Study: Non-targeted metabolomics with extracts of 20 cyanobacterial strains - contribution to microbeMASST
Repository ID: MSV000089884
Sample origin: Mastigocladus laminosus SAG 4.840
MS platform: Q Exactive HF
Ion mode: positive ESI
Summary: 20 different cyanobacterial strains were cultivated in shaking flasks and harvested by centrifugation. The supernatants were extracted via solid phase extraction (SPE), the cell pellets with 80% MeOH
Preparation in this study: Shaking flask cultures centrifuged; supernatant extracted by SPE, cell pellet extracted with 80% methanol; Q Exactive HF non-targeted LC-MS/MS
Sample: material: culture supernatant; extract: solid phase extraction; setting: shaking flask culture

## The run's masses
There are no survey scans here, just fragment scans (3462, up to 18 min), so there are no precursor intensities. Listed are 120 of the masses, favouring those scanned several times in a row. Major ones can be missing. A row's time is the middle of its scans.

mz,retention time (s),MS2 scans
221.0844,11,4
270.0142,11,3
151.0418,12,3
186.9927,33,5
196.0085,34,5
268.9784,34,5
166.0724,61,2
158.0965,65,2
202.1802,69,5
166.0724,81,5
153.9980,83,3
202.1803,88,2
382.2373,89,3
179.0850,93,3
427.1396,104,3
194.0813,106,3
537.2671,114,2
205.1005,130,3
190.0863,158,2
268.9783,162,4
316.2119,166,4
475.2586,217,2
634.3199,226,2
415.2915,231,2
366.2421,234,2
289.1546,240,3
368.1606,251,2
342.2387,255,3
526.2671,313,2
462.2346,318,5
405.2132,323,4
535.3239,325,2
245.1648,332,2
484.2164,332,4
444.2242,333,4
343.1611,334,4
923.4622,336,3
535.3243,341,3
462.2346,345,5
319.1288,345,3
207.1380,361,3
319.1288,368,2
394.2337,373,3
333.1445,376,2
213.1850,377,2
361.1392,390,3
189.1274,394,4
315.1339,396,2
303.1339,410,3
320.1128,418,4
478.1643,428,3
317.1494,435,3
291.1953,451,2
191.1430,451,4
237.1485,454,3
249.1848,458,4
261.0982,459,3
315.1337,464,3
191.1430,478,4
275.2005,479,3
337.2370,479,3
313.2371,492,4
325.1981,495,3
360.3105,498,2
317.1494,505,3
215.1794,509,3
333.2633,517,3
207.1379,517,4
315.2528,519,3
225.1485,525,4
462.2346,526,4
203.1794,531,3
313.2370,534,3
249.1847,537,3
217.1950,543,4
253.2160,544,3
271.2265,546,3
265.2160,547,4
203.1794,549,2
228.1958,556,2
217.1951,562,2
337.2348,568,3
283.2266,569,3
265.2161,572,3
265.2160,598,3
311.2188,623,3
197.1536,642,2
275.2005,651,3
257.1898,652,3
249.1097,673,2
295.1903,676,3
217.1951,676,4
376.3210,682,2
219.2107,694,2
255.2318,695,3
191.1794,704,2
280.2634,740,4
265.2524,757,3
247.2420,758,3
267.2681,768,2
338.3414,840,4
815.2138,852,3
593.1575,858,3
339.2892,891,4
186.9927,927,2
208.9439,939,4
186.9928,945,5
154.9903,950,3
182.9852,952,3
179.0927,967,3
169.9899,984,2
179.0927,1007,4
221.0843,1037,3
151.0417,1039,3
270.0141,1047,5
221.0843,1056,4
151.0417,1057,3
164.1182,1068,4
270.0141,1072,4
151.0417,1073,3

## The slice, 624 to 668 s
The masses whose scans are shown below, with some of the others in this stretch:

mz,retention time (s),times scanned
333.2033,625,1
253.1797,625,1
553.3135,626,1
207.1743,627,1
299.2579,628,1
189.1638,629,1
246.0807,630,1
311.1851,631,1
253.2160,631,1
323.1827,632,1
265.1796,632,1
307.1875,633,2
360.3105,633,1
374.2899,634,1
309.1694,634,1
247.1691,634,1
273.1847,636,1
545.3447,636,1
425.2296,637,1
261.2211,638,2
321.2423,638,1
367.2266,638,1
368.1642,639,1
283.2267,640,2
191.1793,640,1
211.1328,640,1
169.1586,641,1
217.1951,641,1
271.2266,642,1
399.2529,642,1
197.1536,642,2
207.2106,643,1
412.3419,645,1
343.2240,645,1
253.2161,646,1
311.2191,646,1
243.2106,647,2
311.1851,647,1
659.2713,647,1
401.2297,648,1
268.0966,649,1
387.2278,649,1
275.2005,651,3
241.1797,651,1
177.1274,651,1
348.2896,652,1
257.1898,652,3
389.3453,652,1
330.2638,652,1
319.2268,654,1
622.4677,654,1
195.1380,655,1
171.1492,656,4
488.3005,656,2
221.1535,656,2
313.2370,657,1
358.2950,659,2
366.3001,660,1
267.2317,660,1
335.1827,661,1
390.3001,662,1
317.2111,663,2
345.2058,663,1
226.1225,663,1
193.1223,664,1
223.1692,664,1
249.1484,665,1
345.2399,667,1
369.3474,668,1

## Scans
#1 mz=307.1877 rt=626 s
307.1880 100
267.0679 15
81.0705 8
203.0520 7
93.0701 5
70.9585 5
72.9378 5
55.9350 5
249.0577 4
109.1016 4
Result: Fragments with one fitting formula: 109.1016 C8H13+, 93.0701 C7H9+, 81.0705 C6H9+. No formula scored well. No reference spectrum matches.

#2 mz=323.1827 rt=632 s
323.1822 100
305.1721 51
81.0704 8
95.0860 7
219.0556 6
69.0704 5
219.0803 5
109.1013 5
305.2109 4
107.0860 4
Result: Tentative composition C16H28NaO5+. Another ion of the same compound would help confirm this. (p = 0.73).
Peak formulas, by exact mass:
m/z 69.0704 C5H9+
m/z 81.0704 C6H9+
m/z 95.0860 C7H11+
m/z 107.0860 C8H11+
m/z 109.1013 C8H13+
m/z 305.1721 C16H26NaO4+ (loss of H2O)
m/z 323.1822 precursor

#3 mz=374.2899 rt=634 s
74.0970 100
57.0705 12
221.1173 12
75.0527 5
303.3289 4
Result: Tentative composition C20H40NO5+. (p = 0.86).
Peak formulas, by exact mass:
m/z 57.0705 C4H9+
m/z 74.0970 C4H12N+

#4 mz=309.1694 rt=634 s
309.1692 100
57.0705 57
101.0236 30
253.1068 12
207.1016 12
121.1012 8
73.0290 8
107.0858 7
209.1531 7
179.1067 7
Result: Ion formula C17H25O5+; adduct and structure open. (p = 1.00).
Peak formulas, by exact mass:
m/z 57.0705 C4H9+
m/z 73.0290 C3H5O2+
m/z 101.0236 C4H5O3+
m/z 107.0858 C8H11+
m/z 121.1012 C9H13+
m/z 179.1067 C11H15O2+
m/z 207.1016 C12H15O3+
m/z 209.1531 C13H21O2+
m/z 253.1068 C13H17O5+ (loss of C4H8)
m/z 309.1692 precursor

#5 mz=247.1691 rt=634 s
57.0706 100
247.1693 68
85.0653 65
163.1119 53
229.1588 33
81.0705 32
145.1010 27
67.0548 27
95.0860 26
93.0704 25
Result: Ion formula C16H23O2+; adduct and structure open. (p = 0.99).
Peak formulas, by exact mass:
m/z 57.0706 C4H9+
m/z 67.0548 C5H7+
m/z 81.0705 C6H9+
m/z 85.0653 C5H9O+
m/z 93.0704 C7H9+
m/z 95.0860 C7H11+
m/z 145.1010 C11H13+
m/z 163.1119 C11H15O+ (loss of C5H8O)
m/z 229.1588 C16H21O+ (loss of H2O)
m/z 247.1693 precursor

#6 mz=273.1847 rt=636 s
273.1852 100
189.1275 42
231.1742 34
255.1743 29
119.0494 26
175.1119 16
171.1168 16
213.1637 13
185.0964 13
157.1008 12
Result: Likely formula C18H24O2 ([M+H]+, ion C18H25O2+). (p = 0.75).
Chance of each structure for C18H24O2 [M+H]+:
4-oxo-beta-apo-13-carotenone, CC(=O)C=CC=C(C)C=CC1=C(C)C(=O)CCC1(C)C: 30%
something else: 70%
Peak formulas, by exact mass:
m/z 119.0494 C8H7O+
m/z 157.1008 C12H13+
m/z 171.1168 C13H15+
m/z 175.1119 C12H15O+ (loss of C6H10O)
m/z 185.0964 C13H13O+ (loss of C5H12O)
m/z 189.1275 C13H17O+ (loss of C5H8O)
m/z 213.1637 C16H21+ (loss of C2H4O2)
m/z 231.1742 C16H23O+ (loss of C2H2O)
m/z 255.1743 C18H23O+ (loss of H2O)
m/z 273.1852 precursor

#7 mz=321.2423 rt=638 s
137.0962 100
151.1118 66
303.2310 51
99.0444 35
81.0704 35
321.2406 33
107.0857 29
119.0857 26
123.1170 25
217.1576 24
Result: Likely formula C20H32O3 ([M+H]+, ion C20H33O3+). (p = 0.78).
Peak formulas, by exact mass:
m/z 81.0704 C6H9+
m/z 99.0444 C5H7O2+
m/z 107.0857 C8H11+
m/z 119.0857 C9H11+
m/z 123.1170 C9H15+
m/z 137.0962 C9H13O+
m/z 151.1118 C10H15O+
m/z 321.2406 precursor

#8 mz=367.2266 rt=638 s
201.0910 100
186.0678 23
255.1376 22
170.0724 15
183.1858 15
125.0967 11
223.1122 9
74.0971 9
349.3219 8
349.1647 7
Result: Tentative composition C24H31O3+. (p = 0.83).
Peak formulas, by exact mass:
m/z 125.0967 C8H13O+
m/z 170.0724 C12H10O+•
m/z 186.0678 C12H10O2+•
m/z 201.0910 C13H13O2+
m/z 223.1122 C16H15O+
m/z 255.1376 C17H19O2+

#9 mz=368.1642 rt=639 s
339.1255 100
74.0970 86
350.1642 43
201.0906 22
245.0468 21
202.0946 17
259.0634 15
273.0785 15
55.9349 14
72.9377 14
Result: Fragments with one fitting formula: 74.0970 C4H12N+. No formula scored well. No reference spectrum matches.

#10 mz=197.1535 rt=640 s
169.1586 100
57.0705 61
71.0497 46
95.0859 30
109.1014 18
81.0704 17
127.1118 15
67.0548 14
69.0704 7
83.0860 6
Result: Ion formula C12H21O2+; adduct and structure open. (p = 1.00).
Peak formulas, by exact mass:
m/z 57.0705 C4H9+
m/z 67.0548 C5H7+
m/z 69.0704 C5H9+
m/z 71.0497 C4H7O+
m/z 81.0704 C6H9+
m/z 83.0860 C6H11+
m/z 95.0859 C7H11+
m/z 109.1014 C8H13+ (loss of C4H8O2)
m/z 127.1118 C8H15O+ (loss of C4H6O)
m/z 169.1586 C11H21O+ (loss of CO)

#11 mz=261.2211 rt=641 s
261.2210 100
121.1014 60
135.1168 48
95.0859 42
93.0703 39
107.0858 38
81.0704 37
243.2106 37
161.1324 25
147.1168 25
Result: Ion formula C18H29O+; adduct and structure open. (p = 1.00). Class: Fatty Acyls.
Peak formulas, by exact mass:
m/z 81.0704 C6H9+
m/z 93.0703 C7H9+
m/z 95.0859 C7H11+
m/z 107.0858 C8H11+
m/z 121.1014 C9H13+
m/z 135.1168 C10H15+
m/z 147.1168 C11H15+
m/z 161.1324 C12H17+
m/z 243.2106 C18H27+ (loss of H2O)
m/z 261.2210 precursor

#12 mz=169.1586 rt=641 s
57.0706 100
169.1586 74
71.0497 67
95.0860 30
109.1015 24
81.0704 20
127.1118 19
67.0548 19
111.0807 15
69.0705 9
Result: Ion formula C11H21O+; adduct and structure open. Possibly formed in the source. (p = 1.00).
Peak formulas, by exact mass:
m/z 57.0706 C4H9+
m/z 67.0548 C5H7+
m/z 69.0705 C5H9+
m/z 71.0497 C4H7O+ (loss of C7H14)
m/z 81.0704 C6H9+ (loss of C5H12O)
m/z 95.0860 C7H11+ (loss of C4H10O)
m/z 109.1015 C8H13+ (loss of C3H8O)
m/z 111.0807 C7H11O+ (loss of C4H10)
m/z 127.1118 C8H15O+ (loss of C3H6)
m/z 169.1586 precursor

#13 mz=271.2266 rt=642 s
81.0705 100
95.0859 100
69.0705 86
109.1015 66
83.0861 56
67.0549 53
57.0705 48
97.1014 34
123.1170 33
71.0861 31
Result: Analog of 8-hydroxy-8-(3-octyloxiran-2-yl)octanoic acid (CCCCCCCCC1OC1C(O)CCCCCCC(=O)O); mass difference -44.0262, -C2H4O. Ion C16H31O3+, neutral C16H30O3. The scaffold is a hypothesis.
Peak formulas, by exact mass:
m/z 57.0705 C4H9+
m/z 67.0549 C5H7+
m/z 69.0705 C5H9+
m/z 71.0861 C5H11+
m/z 81.0705 C6H9+
m/z 83.0861 C6H11+
m/z 95.0859 C7H11+
m/z 97.1014 C7H13+
m/z 109.1015 C8H13+
m/z 123.1170 C9H15+

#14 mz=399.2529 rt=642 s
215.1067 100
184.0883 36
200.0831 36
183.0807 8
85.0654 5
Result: Tentative composition C25H35O4+. (p = 0.71).
Peak formulas, by exact mass:
m/z 85.0654 C5H9O+
m/z 183.0807 C13H11O+
m/z 184.0883 C13H12O+•
m/z 200.0831 C13H12O2+•
m/z 215.1067 C14H15O2+

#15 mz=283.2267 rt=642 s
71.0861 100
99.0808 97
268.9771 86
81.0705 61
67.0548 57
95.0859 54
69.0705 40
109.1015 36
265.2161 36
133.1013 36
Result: Likely formula C17H30O3 ([M+H]+, ion C17H31O3+). (p = 0.92).
Peak formulas, by exact mass:
m/z 67.0548 C5H7+
m/z 69.0705 C5H9+
m/z 71.0861 C5H11+
m/z 81.0705 C6H9+
m/z 95.0859 C7H11+
m/z 99.0808 C6H11O+
m/z 109.1015 C8H13+
m/z 133.1013 C10H13+
m/z 265.2161 C17H29O2+ (loss of H2O)

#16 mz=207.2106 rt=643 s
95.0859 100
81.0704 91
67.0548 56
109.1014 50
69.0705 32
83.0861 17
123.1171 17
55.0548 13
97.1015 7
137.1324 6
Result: Ion formula C15H27+; adduct and structure open. (p = 1.00).
Peak formulas, by exact mass:
m/z 55.0548 C4H7+
m/z 67.0548 C5H7+
m/z 69.0705 C5H9+
m/z 81.0704 C6H9+
m/z 83.0861 C6H11+
m/z 95.0859 C7H11+
m/z 97.1015 C7H13+
m/z 109.1014 C8H13+ (loss of C7H14)
m/z 123.1171 C9H15+ (loss of C6H12)
m/z 137.1324 C10H17+ (loss of C5H10)

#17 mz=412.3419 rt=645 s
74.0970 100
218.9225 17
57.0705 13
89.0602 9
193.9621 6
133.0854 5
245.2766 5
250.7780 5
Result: Candidate ion formulas, none certain: C24H46NO4+ 0.80. If right, neutral C24H45NO4, [M+H]+. Assuming C24H46NO4+: peaks explained: 74.0970 C4H12N+, 57.0705 C4H9+. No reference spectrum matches.

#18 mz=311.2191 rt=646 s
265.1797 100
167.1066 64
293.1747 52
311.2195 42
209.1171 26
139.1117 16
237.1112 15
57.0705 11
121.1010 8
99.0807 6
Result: Tentative composition C16H32NaO4+. The call may need more than this one scan.

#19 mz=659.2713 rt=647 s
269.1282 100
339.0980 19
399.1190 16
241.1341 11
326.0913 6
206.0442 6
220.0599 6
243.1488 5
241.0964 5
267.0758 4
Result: Likely formula C35H38N4O9 ([M+H]+, ion C35H39N4O9+). (p = 0.86).
Peak formulas, by exact mass:
m/z 241.1341 C15H17N2O+
m/z 243.1488 C15H19N2O+
m/z 269.1282 C16H17N2O2+
m/z 339.0980 C18H15N2O5+
m/z 399.1190 C20H19N2O7+

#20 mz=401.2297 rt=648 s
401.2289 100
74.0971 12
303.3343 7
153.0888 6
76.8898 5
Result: Tentative composition C22H34NaO5+.

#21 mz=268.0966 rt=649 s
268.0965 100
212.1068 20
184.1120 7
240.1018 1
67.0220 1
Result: Ion formula C16H14NO3+; adduct and structure open. (p = 1.00). Class: Coumarins and derivatives.
Peak formulas, by exact mass:
m/z 184.1120 C13H14N+ (loss of C3O3)
m/z 212.1068 C14H14NO+ (loss of C2O2)
m/z 240.1018 C15H14NO2+ (loss of CO)
m/z 268.0965 precursor

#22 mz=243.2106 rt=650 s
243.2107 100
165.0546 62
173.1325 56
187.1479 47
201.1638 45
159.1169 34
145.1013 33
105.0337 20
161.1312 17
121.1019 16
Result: Ion formula C18H27+; adduct and structure open. (p = 1.00).
Chance of each structure:
CC(=CCO)C1=CC2=C(CCCC1)CCCC2(C)C as [M+H-H2O]+: 6%
CC1=CCC2(O)C(C)(C)C3CC1C2(C)CC3=C(C)C as [M+H-H2O]+: 4%
C=C1C=C2CCC3CCCC2(C3C)C2C1C2(C)C as [M+H]+: 3%
something else: 87%
Peak formulas, by exact mass:
m/z 121.1019 C9H13+
m/z 145.1013 C11H13+ (loss of C7H14)
m/z 159.1169 C12H15+ (loss of C6H12)
m/z 173.1325 C13H17+ (loss of C5H10)
m/z 187.1479 C14H19+ (loss of C4H8)
m/z 201.1638 C15H21+ (loss of C3H6)
m/z 243.2107 precursor

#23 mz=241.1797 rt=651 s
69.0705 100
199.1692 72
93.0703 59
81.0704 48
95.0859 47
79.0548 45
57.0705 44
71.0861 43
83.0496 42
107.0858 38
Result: Ion formula C14H25O3+; adduct and structure open. (p = 0.98).
Chance of each structure for C14H26O4 [M+H-H2O]+:
CCCCCCCCCC(=O)CC(O)CC(=O)O (in silico): 10%
something else: 90%
Peak formulas, by exact mass:
m/z 57.0705 C4H9+
m/z 69.0705 C5H9+
m/z 71.0861 C5H11+
m/z 79.0548 C6H7+
m/z 81.0704 C6H9+
m/z 83.0496 C5H7O+
m/z 93.0703 C7H9+
m/z 95.0859 C7H11+
m/z 107.0858 C8H11+
m/z 199.1692 C12H23O2+ (loss of C2H2O)

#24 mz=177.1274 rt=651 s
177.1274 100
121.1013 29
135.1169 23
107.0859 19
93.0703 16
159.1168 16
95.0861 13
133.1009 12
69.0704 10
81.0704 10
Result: Ion formula C12H17O+; adduct and structure open. (p = 1.00).
Peak formulas, by exact mass:
m/z 69.0704 C5H9+
m/z 81.0704 C6H9+ (loss of C6H8O)
m/z 93.0703 C7H9+ (loss of C5H8O)
m/z 95.0861 C7H11+ (loss of C5H6O)
m/z 107.0859 C8H11+ (loss of C4H6O)
m/z 121.1013 C9H13+ (loss of C3H4O)
m/z 133.1009 C10H13+ (loss of C2H4O)
m/z 135.1169 C10H15+ (loss of C2H2O)
m/z 159.1168 C12H15+ (loss of H2O)
m/z 177.1274 precursor

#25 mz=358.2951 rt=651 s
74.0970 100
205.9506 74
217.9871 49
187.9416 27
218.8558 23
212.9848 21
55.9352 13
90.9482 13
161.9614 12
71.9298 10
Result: Tentative composition C20H40NO4+. Much of the strong signal is not assigned to this ion.

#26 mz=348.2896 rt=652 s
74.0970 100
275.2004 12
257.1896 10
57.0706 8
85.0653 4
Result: Ion formula C22H38NO2+; adduct and structure open. (p = 0.99).
Peak formulas, by exact mass:
m/z 57.0706 C4H9+
m/z 74.0970 C4H12N+
m/z 85.0653 C5H9O+
m/z 275.2004 C18H27O2+ (loss of C4H11N)

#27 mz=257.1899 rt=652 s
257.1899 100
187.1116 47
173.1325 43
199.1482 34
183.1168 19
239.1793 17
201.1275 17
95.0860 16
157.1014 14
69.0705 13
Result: Ion formula C18H25O+; adduct and structure open. (p = 1.00).
Peak formulas, by exact mass:
m/z 69.0705 C5H9+
m/z 95.0860 C7H11+
m/z 157.1014 C12H13+
m/z 173.1325 C13H17+ (loss of C5H8O)
m/z 183.1168 C14H15+ (loss of C4H10O)
m/z 187.1116 C13H15O+ (loss of C5H10)
m/z 199.1482 C15H19+ (loss of C3H6O)
m/z 201.1275 C14H17O+ (loss of C4H8)
m/z 239.1793 C18H23+ (loss of H2O)
m/z 257.1899 precursor

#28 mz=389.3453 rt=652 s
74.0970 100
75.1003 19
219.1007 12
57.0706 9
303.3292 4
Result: Tentative composition C22H46NO4+. The selected precursor is its M+1 isotope peak. (p = 0.81)

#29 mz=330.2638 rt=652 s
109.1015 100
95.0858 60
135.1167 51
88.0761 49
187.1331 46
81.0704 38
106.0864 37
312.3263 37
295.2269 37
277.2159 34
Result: Ion formula C18H36NO4+; adduct and structure open. (p = 1.00).
Peak formulas, by exact mass:
m/z 81.0704 C6H9+
m/z 95.0858 C7H11+
m/z 109.1015 C8H13+
m/z 135.1167 C10H15+
m/z 187.1331 C10H19O3+
m/z 277.2159 C18H29O2+ (loss of 2 H2O + NH3)
m/z 295.2269 C18H31O3+ (loss of H2O + NH3)

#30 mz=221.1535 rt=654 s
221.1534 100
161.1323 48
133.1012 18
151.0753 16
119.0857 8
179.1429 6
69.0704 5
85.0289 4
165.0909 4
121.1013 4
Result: Ion formula C14H21O2+; adduct and structure open. (p = 1.00).
Peak formulas, by exact mass:
m/z 69.0704 C5H9+
m/z 85.0289 C4H5O2+
m/z 119.0857 C9H11+
m/z 121.1013 C9H13+
m/z 133.1012 C10H13+ (loss of C4H8O2)
m/z 151.0753 C9H11O2+ (loss of C5H10)
m/z 161.1323 C12H17+ (loss of C2H4O2)
m/z 165.0909 C10H13O2+ (loss of C4H8)
m/z 179.1429 C12H19O+ (loss of C2H2O)
m/z 221.1534 precursor

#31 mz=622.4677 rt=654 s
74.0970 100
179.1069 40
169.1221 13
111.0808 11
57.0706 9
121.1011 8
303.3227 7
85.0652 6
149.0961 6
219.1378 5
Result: Candidate ion formulas, none certain: C36H64NO7+ 0.81. Assuming C36H64NO7+: peaks explained: 219.1378 C14H19O2+, 179.1069 C11H15O2+, 169.1221 C10H17O2+, 149.0961 C10H13O+, 121.1011 C9H13+, 111.0808 C7H11O+, 85.0652 C5H9O+, 74.0970 C4H12N+, 57.0706 C4H9+. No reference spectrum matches.

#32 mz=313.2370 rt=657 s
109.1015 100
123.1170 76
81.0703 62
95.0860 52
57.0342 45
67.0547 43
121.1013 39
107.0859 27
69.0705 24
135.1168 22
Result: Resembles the [M+H]+ spectrum of FA 18:1;O2 (m/z 315.2530); the precursor differs by -H2. Formula C18H32O4, [M+H]+. The scaffold is a hypothesis.
Peak formulas, by exact mass:
m/z 67.0547 C5H7+
m/z 69.0705 C5H9+
m/z 81.0703 C6H9+
m/z 95.0860 C7H11+
m/z 107.0859 C8H11+
m/z 109.1015 C8H13+
m/z 121.1013 C9H13+
m/z 123.1170 C9H15+
m/z 135.1168 C10H15+

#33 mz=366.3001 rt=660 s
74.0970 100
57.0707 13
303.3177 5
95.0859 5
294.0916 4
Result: Ion formula C22H40NO3+; adduct and structure open. (p = 1.00).
Peak formulas, by exact mass:
m/z 57.0707 C4H9+
m/z 74.0970 C4H12N+
m/z 95.0859 C7H11+

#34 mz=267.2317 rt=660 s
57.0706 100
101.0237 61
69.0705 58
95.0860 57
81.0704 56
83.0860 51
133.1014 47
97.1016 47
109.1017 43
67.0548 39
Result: Ion formula C17H31O2+; adduct and structure open. (p = 0.97).
Peak formulas, by exact mass:
m/z 57.0706 C4H9+
m/z 67.0548 C5H7+
m/z 69.0705 C5H9+
m/z 81.0704 C6H9+
m/z 83.0860 C6H11+
m/z 95.0860 C7H11+
m/z 97.1016 C7H13+
m/z 109.1017 C8H13+
m/z 133.1014 C10H13+

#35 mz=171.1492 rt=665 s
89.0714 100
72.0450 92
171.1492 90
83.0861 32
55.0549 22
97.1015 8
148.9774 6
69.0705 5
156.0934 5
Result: Likely formula C9H18N2O ([M+H]+, ion C9H19N2O+). (p = 0.89).
Chance of each structure for C9H18N2O [M+H]+:
3-Cyclohexyl-1,1-dimethylurea, CN(C)C(=O)NC1CCCCC1: 28%
something else: 72%
Peak formulas, by exact mass:
m/z 55.0549 C4H7+
m/z 69.0705 C5H9+
m/z 72.0450 C3H6NO+ (loss of C6H13N)
m/z 83.0861 C6H11+ (loss of C3H8N2O)
m/z 89.0714 C3H9N2O+ (loss of C6H10)
m/z 97.1015 C7H13+ (loss of C2H6N2O)
m/z 171.1492 precursor

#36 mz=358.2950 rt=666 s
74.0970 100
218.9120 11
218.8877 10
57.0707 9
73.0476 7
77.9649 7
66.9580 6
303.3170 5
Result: Candidate ion formulas, none certain: C20H40NO4+ 0.56. Assuming C20H40NO4+: peaks explained: 74.0970 C4H12N+, 57.0707 C4H9+. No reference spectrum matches.

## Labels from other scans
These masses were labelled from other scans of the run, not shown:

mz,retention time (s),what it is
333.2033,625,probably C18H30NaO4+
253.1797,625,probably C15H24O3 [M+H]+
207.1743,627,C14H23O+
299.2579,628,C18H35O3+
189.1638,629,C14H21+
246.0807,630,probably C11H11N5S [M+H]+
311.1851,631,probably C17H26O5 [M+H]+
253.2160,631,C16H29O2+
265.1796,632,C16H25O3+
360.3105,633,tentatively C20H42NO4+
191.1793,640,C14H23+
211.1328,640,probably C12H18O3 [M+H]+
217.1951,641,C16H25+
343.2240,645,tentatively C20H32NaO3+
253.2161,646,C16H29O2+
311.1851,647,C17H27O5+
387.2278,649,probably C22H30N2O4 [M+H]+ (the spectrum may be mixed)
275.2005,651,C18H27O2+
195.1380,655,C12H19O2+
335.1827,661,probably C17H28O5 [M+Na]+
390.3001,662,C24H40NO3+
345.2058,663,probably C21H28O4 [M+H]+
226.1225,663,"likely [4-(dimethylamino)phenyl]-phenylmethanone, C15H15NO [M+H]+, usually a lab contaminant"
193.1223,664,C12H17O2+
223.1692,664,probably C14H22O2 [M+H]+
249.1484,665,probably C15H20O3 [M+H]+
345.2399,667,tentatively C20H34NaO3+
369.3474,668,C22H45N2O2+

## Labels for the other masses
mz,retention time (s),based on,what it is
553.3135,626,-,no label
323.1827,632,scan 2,tentatively C16H28NaO5+
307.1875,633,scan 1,no label
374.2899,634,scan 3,tentatively C20H40NO5+
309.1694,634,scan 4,C17H25O5+
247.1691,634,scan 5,C16H23O2+
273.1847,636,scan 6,probably C18H24O2 [M+H]+
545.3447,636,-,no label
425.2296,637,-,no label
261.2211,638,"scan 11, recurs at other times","C18H29O+ (perhaps background, or a peak's tail)"
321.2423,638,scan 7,probably C20H32O3 [M+H]+
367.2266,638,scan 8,tentatively C24H31O3+
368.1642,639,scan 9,no label
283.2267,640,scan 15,probably C17H30O3 [M+H]+
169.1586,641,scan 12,C11H21O+
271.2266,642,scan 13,C16H31O3+
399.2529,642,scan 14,tentatively C25H35O4+
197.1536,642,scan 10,C12H21O2+
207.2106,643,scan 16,C15H27+
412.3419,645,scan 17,no label
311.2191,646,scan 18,tentatively C16H32NaO4+
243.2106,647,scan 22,C18H27+
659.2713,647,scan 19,probably C35H38N4O9 [M+H]+
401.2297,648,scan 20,tentatively C22H34NaO5+
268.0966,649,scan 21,C16H14NO3+
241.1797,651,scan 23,C14H25O3+
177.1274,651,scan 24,C12H17O+
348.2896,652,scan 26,C22H38NO2+
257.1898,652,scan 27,C18H25O+
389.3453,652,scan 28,perhaps an isotope peak of C22H46NO4+
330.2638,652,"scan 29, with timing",probably [M+NH4]+ of the molecule that gives 313.2370 (C18H32O4)
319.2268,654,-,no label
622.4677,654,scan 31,no label
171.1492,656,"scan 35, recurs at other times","probably C9H18N2O [M+H]+ (perhaps background, or a peak's tail)"
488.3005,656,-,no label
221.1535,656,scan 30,C14H21O2+
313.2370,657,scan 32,probably C18H32O4 [M+H]+
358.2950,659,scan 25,tentatively C20H40NO4+ (the spectrum may be mixed)
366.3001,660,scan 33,C22H40NO3+
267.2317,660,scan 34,C17H31O2+
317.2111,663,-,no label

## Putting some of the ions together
- At 657 s, 2 masses probably come from one molecule, C18H32O4: 313.2370 [M+H]+ and 330.2638 [M+NH4]+.